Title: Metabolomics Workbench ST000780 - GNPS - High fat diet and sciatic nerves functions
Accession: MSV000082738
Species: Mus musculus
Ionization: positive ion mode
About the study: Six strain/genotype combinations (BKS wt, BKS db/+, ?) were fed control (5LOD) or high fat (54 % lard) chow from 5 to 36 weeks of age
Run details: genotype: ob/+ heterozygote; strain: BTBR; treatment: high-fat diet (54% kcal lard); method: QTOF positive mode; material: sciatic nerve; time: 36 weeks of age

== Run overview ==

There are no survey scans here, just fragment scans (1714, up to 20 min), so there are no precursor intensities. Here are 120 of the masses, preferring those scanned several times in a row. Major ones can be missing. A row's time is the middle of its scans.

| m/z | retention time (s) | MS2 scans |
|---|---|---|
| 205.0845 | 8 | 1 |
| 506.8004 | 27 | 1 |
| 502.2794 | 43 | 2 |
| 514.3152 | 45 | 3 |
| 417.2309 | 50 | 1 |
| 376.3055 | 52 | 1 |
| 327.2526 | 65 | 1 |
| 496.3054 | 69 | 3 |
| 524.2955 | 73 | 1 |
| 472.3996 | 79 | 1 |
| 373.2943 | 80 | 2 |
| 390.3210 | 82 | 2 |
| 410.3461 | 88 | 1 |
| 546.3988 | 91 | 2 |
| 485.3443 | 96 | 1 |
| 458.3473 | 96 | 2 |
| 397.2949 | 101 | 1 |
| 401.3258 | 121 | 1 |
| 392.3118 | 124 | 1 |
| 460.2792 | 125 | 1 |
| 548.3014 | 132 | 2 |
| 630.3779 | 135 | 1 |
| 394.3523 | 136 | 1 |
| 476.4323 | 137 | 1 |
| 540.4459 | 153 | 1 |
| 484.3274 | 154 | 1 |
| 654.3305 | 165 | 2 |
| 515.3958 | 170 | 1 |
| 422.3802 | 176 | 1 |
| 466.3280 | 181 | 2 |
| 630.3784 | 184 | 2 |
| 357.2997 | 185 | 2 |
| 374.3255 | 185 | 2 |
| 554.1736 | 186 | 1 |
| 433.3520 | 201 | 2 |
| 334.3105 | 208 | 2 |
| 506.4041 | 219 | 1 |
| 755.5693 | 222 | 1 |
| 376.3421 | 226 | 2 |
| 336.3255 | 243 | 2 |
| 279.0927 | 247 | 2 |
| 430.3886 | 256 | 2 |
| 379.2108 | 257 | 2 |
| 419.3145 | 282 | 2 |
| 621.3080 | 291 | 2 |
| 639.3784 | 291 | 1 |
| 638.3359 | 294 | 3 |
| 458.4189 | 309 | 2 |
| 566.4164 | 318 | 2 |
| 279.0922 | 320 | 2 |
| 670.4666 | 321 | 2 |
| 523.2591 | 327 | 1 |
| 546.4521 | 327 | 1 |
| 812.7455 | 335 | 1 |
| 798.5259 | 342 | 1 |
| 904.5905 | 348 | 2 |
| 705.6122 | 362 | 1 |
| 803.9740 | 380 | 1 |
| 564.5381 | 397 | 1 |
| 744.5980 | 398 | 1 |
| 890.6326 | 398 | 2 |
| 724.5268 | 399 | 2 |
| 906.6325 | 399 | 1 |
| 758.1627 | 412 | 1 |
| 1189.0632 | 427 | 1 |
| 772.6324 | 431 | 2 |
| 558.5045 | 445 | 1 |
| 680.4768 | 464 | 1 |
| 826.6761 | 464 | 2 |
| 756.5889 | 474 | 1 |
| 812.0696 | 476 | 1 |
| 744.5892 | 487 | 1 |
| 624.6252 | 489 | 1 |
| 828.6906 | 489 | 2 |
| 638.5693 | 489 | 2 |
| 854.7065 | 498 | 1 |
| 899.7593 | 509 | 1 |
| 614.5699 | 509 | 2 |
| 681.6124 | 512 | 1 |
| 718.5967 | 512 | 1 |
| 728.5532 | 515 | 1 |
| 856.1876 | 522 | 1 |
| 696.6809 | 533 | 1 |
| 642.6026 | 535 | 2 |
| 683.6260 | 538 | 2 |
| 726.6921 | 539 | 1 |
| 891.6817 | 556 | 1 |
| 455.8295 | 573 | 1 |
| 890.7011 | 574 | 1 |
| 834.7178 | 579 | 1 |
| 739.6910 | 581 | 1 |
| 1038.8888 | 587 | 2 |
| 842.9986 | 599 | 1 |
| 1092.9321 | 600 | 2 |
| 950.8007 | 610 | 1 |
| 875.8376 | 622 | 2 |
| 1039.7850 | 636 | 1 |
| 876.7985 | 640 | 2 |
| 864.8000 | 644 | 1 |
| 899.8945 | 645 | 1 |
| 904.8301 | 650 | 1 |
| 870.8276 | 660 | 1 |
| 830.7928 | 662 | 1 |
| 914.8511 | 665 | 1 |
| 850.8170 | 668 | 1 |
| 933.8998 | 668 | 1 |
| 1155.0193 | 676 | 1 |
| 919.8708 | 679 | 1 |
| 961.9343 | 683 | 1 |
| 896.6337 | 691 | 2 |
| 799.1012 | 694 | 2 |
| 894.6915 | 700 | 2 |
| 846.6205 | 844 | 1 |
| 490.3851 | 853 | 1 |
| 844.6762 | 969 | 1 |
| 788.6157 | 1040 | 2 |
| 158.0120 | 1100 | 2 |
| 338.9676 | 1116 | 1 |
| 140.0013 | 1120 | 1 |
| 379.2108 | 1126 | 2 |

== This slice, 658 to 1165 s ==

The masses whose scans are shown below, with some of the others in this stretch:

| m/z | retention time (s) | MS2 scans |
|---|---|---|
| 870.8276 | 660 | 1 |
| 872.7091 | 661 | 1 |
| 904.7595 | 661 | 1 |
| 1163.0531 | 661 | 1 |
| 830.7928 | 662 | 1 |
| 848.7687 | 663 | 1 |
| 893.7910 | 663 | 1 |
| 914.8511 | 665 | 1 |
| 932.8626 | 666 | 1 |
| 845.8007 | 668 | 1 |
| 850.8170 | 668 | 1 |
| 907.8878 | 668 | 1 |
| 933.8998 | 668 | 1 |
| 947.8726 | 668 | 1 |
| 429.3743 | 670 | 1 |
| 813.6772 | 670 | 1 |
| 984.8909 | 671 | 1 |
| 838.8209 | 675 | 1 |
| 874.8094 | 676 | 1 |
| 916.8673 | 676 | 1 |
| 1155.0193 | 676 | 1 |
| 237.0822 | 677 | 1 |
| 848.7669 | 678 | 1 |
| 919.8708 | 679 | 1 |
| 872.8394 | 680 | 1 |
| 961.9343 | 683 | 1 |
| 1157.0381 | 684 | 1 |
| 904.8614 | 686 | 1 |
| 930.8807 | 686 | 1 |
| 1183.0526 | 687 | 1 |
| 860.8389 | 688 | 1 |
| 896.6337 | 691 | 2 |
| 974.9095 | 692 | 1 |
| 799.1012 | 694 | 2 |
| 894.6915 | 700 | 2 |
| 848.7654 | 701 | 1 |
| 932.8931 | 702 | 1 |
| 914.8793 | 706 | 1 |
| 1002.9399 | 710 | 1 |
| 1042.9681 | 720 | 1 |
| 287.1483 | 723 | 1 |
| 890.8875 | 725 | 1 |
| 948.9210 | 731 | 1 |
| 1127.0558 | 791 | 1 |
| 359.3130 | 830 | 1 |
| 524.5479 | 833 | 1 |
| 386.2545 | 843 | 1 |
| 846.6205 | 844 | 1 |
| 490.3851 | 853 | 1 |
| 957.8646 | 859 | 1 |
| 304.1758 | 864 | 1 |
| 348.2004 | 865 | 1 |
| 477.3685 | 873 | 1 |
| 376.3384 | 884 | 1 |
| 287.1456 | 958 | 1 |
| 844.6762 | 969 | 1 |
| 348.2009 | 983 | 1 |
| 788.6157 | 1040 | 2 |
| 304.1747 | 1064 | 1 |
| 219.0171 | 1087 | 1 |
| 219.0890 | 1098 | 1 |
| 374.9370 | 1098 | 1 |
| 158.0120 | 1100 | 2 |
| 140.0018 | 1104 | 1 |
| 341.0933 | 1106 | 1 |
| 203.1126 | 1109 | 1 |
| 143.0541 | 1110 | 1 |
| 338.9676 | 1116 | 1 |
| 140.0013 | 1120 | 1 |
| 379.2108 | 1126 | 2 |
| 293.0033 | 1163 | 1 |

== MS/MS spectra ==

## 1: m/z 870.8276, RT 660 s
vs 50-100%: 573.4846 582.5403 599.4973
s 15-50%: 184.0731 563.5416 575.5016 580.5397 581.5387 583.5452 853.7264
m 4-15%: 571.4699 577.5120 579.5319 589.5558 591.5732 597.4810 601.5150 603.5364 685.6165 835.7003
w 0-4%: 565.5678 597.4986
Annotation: Tentative composition C57H108NO4+. A better scan would help confirm this.

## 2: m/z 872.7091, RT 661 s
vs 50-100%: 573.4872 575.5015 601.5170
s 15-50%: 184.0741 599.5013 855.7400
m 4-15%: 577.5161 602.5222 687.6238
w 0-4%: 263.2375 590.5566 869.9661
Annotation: Tentatively the lipid PC 42:1 (C50H98NO8P, [M+H]+). Another ion of the same compound would help confirm this. (p = 0.53).
Annotated peaks:
- 184.0741 C5H15NO4P+
- 575.5015 C37H67O4+

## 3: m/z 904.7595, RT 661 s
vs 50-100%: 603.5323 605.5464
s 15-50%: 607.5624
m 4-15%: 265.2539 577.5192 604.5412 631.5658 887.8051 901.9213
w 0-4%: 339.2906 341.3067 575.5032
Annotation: Tentative composition C53H103NNaO8+. Another ion of the same compound would help confirm this. (p = 0.58).
Annotated peaks:
- 265.2539 C18H33O+
- 603.5323 C37H72NaO4+
- 605.5464 C37H74NaO4+
- 607.5624 C37H76NaO4+

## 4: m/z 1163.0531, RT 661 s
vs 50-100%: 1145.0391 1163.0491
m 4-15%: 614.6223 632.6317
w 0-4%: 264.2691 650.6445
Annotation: Ion C72H140NO9+, likely [M+H]+ of C72H139NO9; structure open. (p = 0.85).
Annotated peaks:
- 1145.0391 C72H138NO8+ (H2O lost)
- 1163.0491 C72H140NO9+ precursor
Candidates for C72H139NO9 [M+H]+, with the chance of each:
- CCCCCCCCCCCCCC=CC(O)C(COC1OC(CO)C(O)C(O)C1OC(=O)CCCCCCCCCCCCCCCCCCCCCCC)NC(=O)CCCCCCCCCCCCCCCCCCCCCCC (in silico), p=17%
- other, p=83%

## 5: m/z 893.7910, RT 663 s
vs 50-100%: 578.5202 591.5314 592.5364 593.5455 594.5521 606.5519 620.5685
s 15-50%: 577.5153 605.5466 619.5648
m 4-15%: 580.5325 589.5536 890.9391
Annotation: Composition C57H106NaO5+; not identified further. Another ion of the same compound would help confirm this.

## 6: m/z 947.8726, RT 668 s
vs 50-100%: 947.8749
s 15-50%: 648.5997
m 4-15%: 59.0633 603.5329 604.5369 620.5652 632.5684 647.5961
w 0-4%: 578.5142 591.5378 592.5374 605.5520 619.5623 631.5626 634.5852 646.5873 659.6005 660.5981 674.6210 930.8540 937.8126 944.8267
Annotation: The ion is best explained as C59H115N2O6+.
Annotated peaks:
- 619.5623 C35H75N2O6+
- 620.5652 C39H74NO4+
- 631.5626 C36H75N2O6+
- 660.5981 C42H78NO4+
- 930.8540 C59H112NO6+ (NH3 lost)
- 947.8749 C59H115N2O6+ precursor

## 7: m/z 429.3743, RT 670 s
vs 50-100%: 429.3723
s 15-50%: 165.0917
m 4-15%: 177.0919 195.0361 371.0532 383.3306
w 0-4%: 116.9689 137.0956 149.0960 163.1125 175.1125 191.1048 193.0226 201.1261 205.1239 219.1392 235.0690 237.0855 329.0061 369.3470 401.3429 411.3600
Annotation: Ion C29H49O2+, likely [M+H]+ of C29H48O2; structure open. (p = 0.81). Likely class: Prenol lipids.
Annotated peaks:
- 137.0956 C9H13O+
- 149.0960 C10H13O+
- 163.1125 C11H15O+
- 165.0917 C10H13O2+
- 175.1125 C12H15O+
- 177.0919 C11H13O2+
- 205.1239 C13H17O2+
- 219.1392 C14H19O2+
- 383.3306 C27H43O+ (C2H6O lost)
- 401.3429 C27H45O2+ (C2H4 lost)
- 429.3723 C29H49O2+ precursor
Candidates for C29H48O2 [M+H]+, with the chance of each:
- Cc1c(C)c2c(c(C)c1O)CCC(C)(C=CCC(C)CCCC(C)CCCC(C)C)O2, p=25%
- C=C(C)C(CCC(C)CCCC(C)C)CCC1(C)CCc2c(C)c(O)c(C)c(C)c2O1, p=3%
- other, p=72%

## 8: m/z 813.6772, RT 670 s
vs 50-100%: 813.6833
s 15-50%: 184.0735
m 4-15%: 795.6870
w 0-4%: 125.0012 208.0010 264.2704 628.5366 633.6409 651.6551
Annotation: Tentatively the lipid SM 42:2;O2 (C47H93N2O6P, [M+H]+). (p = 0.59).
Annotated peaks:
- 184.0735 C5H15NO4P+
- 813.6833 C47H94N2O6P+ precursor

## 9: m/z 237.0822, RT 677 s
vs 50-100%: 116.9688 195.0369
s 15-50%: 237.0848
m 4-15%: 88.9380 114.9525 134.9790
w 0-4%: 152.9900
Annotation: Likely inorganic or metal-containing ion. (p = 0.93)

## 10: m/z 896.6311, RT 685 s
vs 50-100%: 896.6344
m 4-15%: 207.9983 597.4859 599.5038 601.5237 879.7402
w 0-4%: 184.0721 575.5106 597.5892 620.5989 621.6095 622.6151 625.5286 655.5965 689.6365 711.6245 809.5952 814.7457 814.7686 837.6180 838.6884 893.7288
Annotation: Tentatively the lipid PS 42:1 (C48H92NO10P, [M+Na]+). (p = 0.58).
Annotated peaks:
- 207.9983 C3H8NNaO6P+
- 601.5237 C39H69O4+
- 622.6151 C40H80NO3+
- 625.5286 C36H75NaO4P+
- 896.6344 C48H92NNaO10P+ precursor

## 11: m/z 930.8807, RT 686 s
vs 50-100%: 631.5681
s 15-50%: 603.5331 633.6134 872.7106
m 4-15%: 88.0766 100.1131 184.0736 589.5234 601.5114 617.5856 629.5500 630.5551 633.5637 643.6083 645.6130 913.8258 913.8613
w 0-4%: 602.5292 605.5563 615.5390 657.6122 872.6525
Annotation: Tentative composition C60H116NO5+.
Annotated peaks:
- 589.5234 C38H69O4+
- 603.5331 C39H71O4+
- 617.5856 C41H77O3+
- 631.5681 C41H75O4+
- 643.6083 C43H79O3+
- 913.8613 C60H113O5+ (NH3 lost)

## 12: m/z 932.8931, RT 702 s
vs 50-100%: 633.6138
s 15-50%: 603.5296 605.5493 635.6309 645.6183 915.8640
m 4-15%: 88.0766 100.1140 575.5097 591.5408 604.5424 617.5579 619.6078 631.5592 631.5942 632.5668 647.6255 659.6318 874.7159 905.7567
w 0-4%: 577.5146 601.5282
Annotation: Tentative composition C60H118NO5+. A better scan would help confirm this.

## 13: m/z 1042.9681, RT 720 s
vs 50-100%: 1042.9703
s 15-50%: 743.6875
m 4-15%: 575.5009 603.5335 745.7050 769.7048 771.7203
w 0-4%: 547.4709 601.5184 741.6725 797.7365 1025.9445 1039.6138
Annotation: Composition C67H128NO6+; not identified further. (p = 0.99).
Annotated peaks:
- 601.5184 C39H69O4+
- 603.5335 C39H71O4+
- 745.7050 C49H93O4+
- 769.7048 C51H93O4+
- 771.7203 C51H95O4+
- 797.7365 C53H97O4+
- 1025.9445 C67H125O6+ (NH3 lost)
- 1042.9703 C67H128NO6+ precursor

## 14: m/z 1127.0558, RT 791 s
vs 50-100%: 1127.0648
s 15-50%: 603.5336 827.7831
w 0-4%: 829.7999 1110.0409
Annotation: Tentative composition C73H140NO6+.
Annotated peaks:
- 827.7831 C55H103O4+
- 1110.0409 C73H137O6+ (NH3 lost)
- 1127.0648 C73H140NO6+ precursor

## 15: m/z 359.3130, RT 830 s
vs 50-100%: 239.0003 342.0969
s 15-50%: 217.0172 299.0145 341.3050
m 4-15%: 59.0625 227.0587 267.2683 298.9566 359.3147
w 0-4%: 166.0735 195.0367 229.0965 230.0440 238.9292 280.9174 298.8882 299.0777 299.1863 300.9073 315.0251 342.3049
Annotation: Tentative composition C21H43O4+. The call may need more than this one scan.

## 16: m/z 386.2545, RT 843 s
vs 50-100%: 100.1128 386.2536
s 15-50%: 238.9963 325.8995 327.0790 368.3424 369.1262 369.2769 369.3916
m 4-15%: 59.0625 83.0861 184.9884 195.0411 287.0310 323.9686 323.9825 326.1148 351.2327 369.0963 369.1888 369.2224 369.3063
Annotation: Small ions: 100.1128 C6H14N+, 83.0861 C6H11+. Formula: undetermined. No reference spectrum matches.

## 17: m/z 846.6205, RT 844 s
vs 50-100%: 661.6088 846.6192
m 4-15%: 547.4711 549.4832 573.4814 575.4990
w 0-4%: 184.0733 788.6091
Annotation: [M+H]+ of PS 40:1, C46H88NO10P (rule-based lipid annotation).
Annotated peaks:
- 547.4711 C35H63O4+
- 846.6192 C46H89NO10P+ precursor

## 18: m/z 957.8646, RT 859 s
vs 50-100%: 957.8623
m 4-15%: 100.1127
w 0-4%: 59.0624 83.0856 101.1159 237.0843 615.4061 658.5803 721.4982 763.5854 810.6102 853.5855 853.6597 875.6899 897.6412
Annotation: Small ions: 100.1127 C6H14N+, 83.0856 C6H11+. Formula: undetermined. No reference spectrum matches.

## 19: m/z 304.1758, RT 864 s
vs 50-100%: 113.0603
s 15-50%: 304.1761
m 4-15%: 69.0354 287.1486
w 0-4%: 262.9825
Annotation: Ion C14H26NO6+, likely [M+NH4]+ of C14H22O6; structure open. (p = 0.97). Likely class: Carboxylic acids and derivatives.
Annotated peaks:
- 113.0603 C6H9O2+
- 287.1486 C14H23O6+ (NH3 lost)
- 304.1761 C14H26NO6+ precursor
Candidates for C14H22O6 [M+NH4]+, with the chance of each:
- C=C(C)C(=O)OCCOCCOCCOC(=O)C(=C)C, p=55%
- other, p=45%

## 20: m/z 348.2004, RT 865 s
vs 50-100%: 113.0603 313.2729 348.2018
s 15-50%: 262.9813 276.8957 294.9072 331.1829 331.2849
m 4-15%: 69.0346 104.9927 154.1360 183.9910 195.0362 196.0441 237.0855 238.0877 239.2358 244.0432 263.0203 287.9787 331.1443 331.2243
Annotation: [M+NH4]+ of C16H26O7; a weak lead is Tetraethylene glycol dimethacrylate, C=C(C)C(=O)OCCOCCOCCOCCOC(=O)C(=C)C or something close to it.

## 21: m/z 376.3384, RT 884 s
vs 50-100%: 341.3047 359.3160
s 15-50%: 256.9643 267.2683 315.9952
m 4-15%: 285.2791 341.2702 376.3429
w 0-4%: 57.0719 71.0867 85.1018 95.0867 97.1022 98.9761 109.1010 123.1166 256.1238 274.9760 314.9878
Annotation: Tentatively the lipid MG 18:0 (C21H42O4, [M+NH4]+). (p = 0.63).
Annotated peaks:
- 267.2683 C18H35O+
- 285.2791 C18H37O2+ (C3H9NO2 lost)
- 341.3047 C21H41O3+ (H2O + NH3 lost)
- 359.3160 C21H43O4+ (NH3 lost)
- 376.3429 C21H46NO4+ precursor

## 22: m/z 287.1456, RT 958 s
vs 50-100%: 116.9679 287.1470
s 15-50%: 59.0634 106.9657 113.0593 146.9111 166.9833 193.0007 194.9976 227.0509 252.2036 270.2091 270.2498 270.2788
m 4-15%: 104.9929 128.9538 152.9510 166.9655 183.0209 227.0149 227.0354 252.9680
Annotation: Formula: undetermined. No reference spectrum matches.

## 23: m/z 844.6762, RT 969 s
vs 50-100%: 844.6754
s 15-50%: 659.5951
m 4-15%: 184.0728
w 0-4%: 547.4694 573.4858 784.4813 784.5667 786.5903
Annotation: Fragments are those of a phosphatidylcholine. Mass fits PC 40:1, C48H94NO8P, as [M+H]+.
Annotated peaks:
- 184.0728 C5H15NO4P+
- 659.5951 C43H79O4+
- 844.6754 C48H95NO8P+ precursor

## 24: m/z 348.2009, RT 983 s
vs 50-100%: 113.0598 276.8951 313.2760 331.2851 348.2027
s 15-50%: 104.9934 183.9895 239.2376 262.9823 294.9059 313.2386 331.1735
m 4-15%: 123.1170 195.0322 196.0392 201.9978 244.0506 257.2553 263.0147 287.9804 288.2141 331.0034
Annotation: [M+NH4]+ of C16H26O7; a weak lead is Tetraethylene glycol dimethacrylate, C=C(C)C(=O)OCCOCCOCCOCCOC(=O)C(=C)C or something close to it. Much of the strong signal is not assigned to this ion.

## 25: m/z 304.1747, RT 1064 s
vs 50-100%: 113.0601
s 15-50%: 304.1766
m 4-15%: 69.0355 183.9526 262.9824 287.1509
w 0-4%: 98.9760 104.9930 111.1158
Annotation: Neutral losses: NH3 to 287.1509. Candidate ion formulas, none certain: C14H26NO6+ 0.62. Under C14H26NO6+: fragment formulas: 287.1509 C14H23O6+, 113.0601 C6H9O2+. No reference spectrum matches.

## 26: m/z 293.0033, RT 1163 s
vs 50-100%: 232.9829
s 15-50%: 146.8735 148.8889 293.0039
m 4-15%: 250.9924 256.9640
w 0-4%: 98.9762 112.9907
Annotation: Likely inorganic or metal-containing ion. (p = 0.80)

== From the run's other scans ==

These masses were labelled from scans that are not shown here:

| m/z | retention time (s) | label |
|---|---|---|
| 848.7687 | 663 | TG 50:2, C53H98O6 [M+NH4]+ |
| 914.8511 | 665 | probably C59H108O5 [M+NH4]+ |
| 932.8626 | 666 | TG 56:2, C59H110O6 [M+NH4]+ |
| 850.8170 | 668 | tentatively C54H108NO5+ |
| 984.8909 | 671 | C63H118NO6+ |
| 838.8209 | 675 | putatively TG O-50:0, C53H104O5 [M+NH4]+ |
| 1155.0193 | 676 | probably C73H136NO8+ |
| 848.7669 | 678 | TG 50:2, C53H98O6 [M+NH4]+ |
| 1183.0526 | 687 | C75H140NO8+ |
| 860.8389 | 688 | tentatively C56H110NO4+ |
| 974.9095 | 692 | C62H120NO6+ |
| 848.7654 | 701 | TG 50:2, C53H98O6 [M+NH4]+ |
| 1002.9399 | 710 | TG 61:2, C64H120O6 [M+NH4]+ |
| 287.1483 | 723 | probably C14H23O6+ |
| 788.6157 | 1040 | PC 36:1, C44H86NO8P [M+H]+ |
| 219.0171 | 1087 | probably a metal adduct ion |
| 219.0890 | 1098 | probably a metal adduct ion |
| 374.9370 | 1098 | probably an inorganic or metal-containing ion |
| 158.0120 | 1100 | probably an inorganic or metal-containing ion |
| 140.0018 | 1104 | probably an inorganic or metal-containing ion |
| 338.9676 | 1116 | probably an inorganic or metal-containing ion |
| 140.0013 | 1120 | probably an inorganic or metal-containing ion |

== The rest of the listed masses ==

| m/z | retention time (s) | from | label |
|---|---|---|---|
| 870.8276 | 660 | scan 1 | tentatively C57H108NO4+ |
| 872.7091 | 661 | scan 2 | tentatively PC 42:1, C50H98NO8P [M+H]+ |
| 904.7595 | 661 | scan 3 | tentatively C53H103NNaO8+ |
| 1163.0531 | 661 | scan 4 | probably C72H139NO9 [M+H]+ |
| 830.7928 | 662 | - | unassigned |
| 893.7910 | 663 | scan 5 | probably C57H106NaO5+ |
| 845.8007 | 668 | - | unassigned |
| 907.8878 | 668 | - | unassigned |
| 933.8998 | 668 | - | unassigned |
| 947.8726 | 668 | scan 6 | C59H115N2O6+ |
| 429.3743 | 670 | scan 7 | probably C29H48O2 [M+H]+ |
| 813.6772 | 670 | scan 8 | tentatively SM 42:2;O2, C47H93N2O6P [M+H]+ |
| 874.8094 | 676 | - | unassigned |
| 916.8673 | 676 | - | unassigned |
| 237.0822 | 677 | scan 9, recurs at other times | probably an inorganic or metal-containing ion (perhaps background, or a peak's tail) |
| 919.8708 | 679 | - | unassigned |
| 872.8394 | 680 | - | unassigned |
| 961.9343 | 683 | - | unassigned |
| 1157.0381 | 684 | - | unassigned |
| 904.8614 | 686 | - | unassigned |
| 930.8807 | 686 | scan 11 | tentatively C60H116NO5+ |
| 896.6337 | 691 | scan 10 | tentatively PS 42:1, C48H92NO10P [M+Na]+ |
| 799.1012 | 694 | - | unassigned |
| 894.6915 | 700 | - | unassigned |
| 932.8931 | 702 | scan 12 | tentatively C60H118NO5+ |
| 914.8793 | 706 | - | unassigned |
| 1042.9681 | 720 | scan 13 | C67H128NO6+ |
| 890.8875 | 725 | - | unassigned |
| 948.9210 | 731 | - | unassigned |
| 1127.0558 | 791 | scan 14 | tentatively C73H140NO6+ |
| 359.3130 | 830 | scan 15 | tentatively C21H43O4+ |
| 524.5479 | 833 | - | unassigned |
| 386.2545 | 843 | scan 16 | unassigned |
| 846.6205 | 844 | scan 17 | PS 40:1, C46H88NO10P [M+H]+ |
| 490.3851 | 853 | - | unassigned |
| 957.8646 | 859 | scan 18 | unassigned |
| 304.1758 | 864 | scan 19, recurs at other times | probably C14H22O6 [M+NH4]+ (perhaps background, or a peak's tail) |
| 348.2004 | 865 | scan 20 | tentatively Tetraethylene glycol dimethacrylate or an isomer, C16H26O7 [M+NH4]+, usually a lab contaminant |
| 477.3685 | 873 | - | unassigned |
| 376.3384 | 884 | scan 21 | tentatively MG 18:0, C21H42O4 [M+NH4]+ |
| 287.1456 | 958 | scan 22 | unassigned |
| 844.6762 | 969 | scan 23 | PC 40:1, C48H94NO8P [M+H]+ |
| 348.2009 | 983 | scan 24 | tentatively Tetraethylene glycol dimethacrylate or an isomer, C16H26O7 [M+NH4]+ (the spectrum may be mixed), usually a lab contaminant |
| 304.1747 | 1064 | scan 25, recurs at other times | unassigned (perhaps background, or a peak's tail) |
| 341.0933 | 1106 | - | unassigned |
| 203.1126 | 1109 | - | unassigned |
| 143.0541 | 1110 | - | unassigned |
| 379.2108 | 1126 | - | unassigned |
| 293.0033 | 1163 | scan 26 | probably an inorganic or metal-containing ion |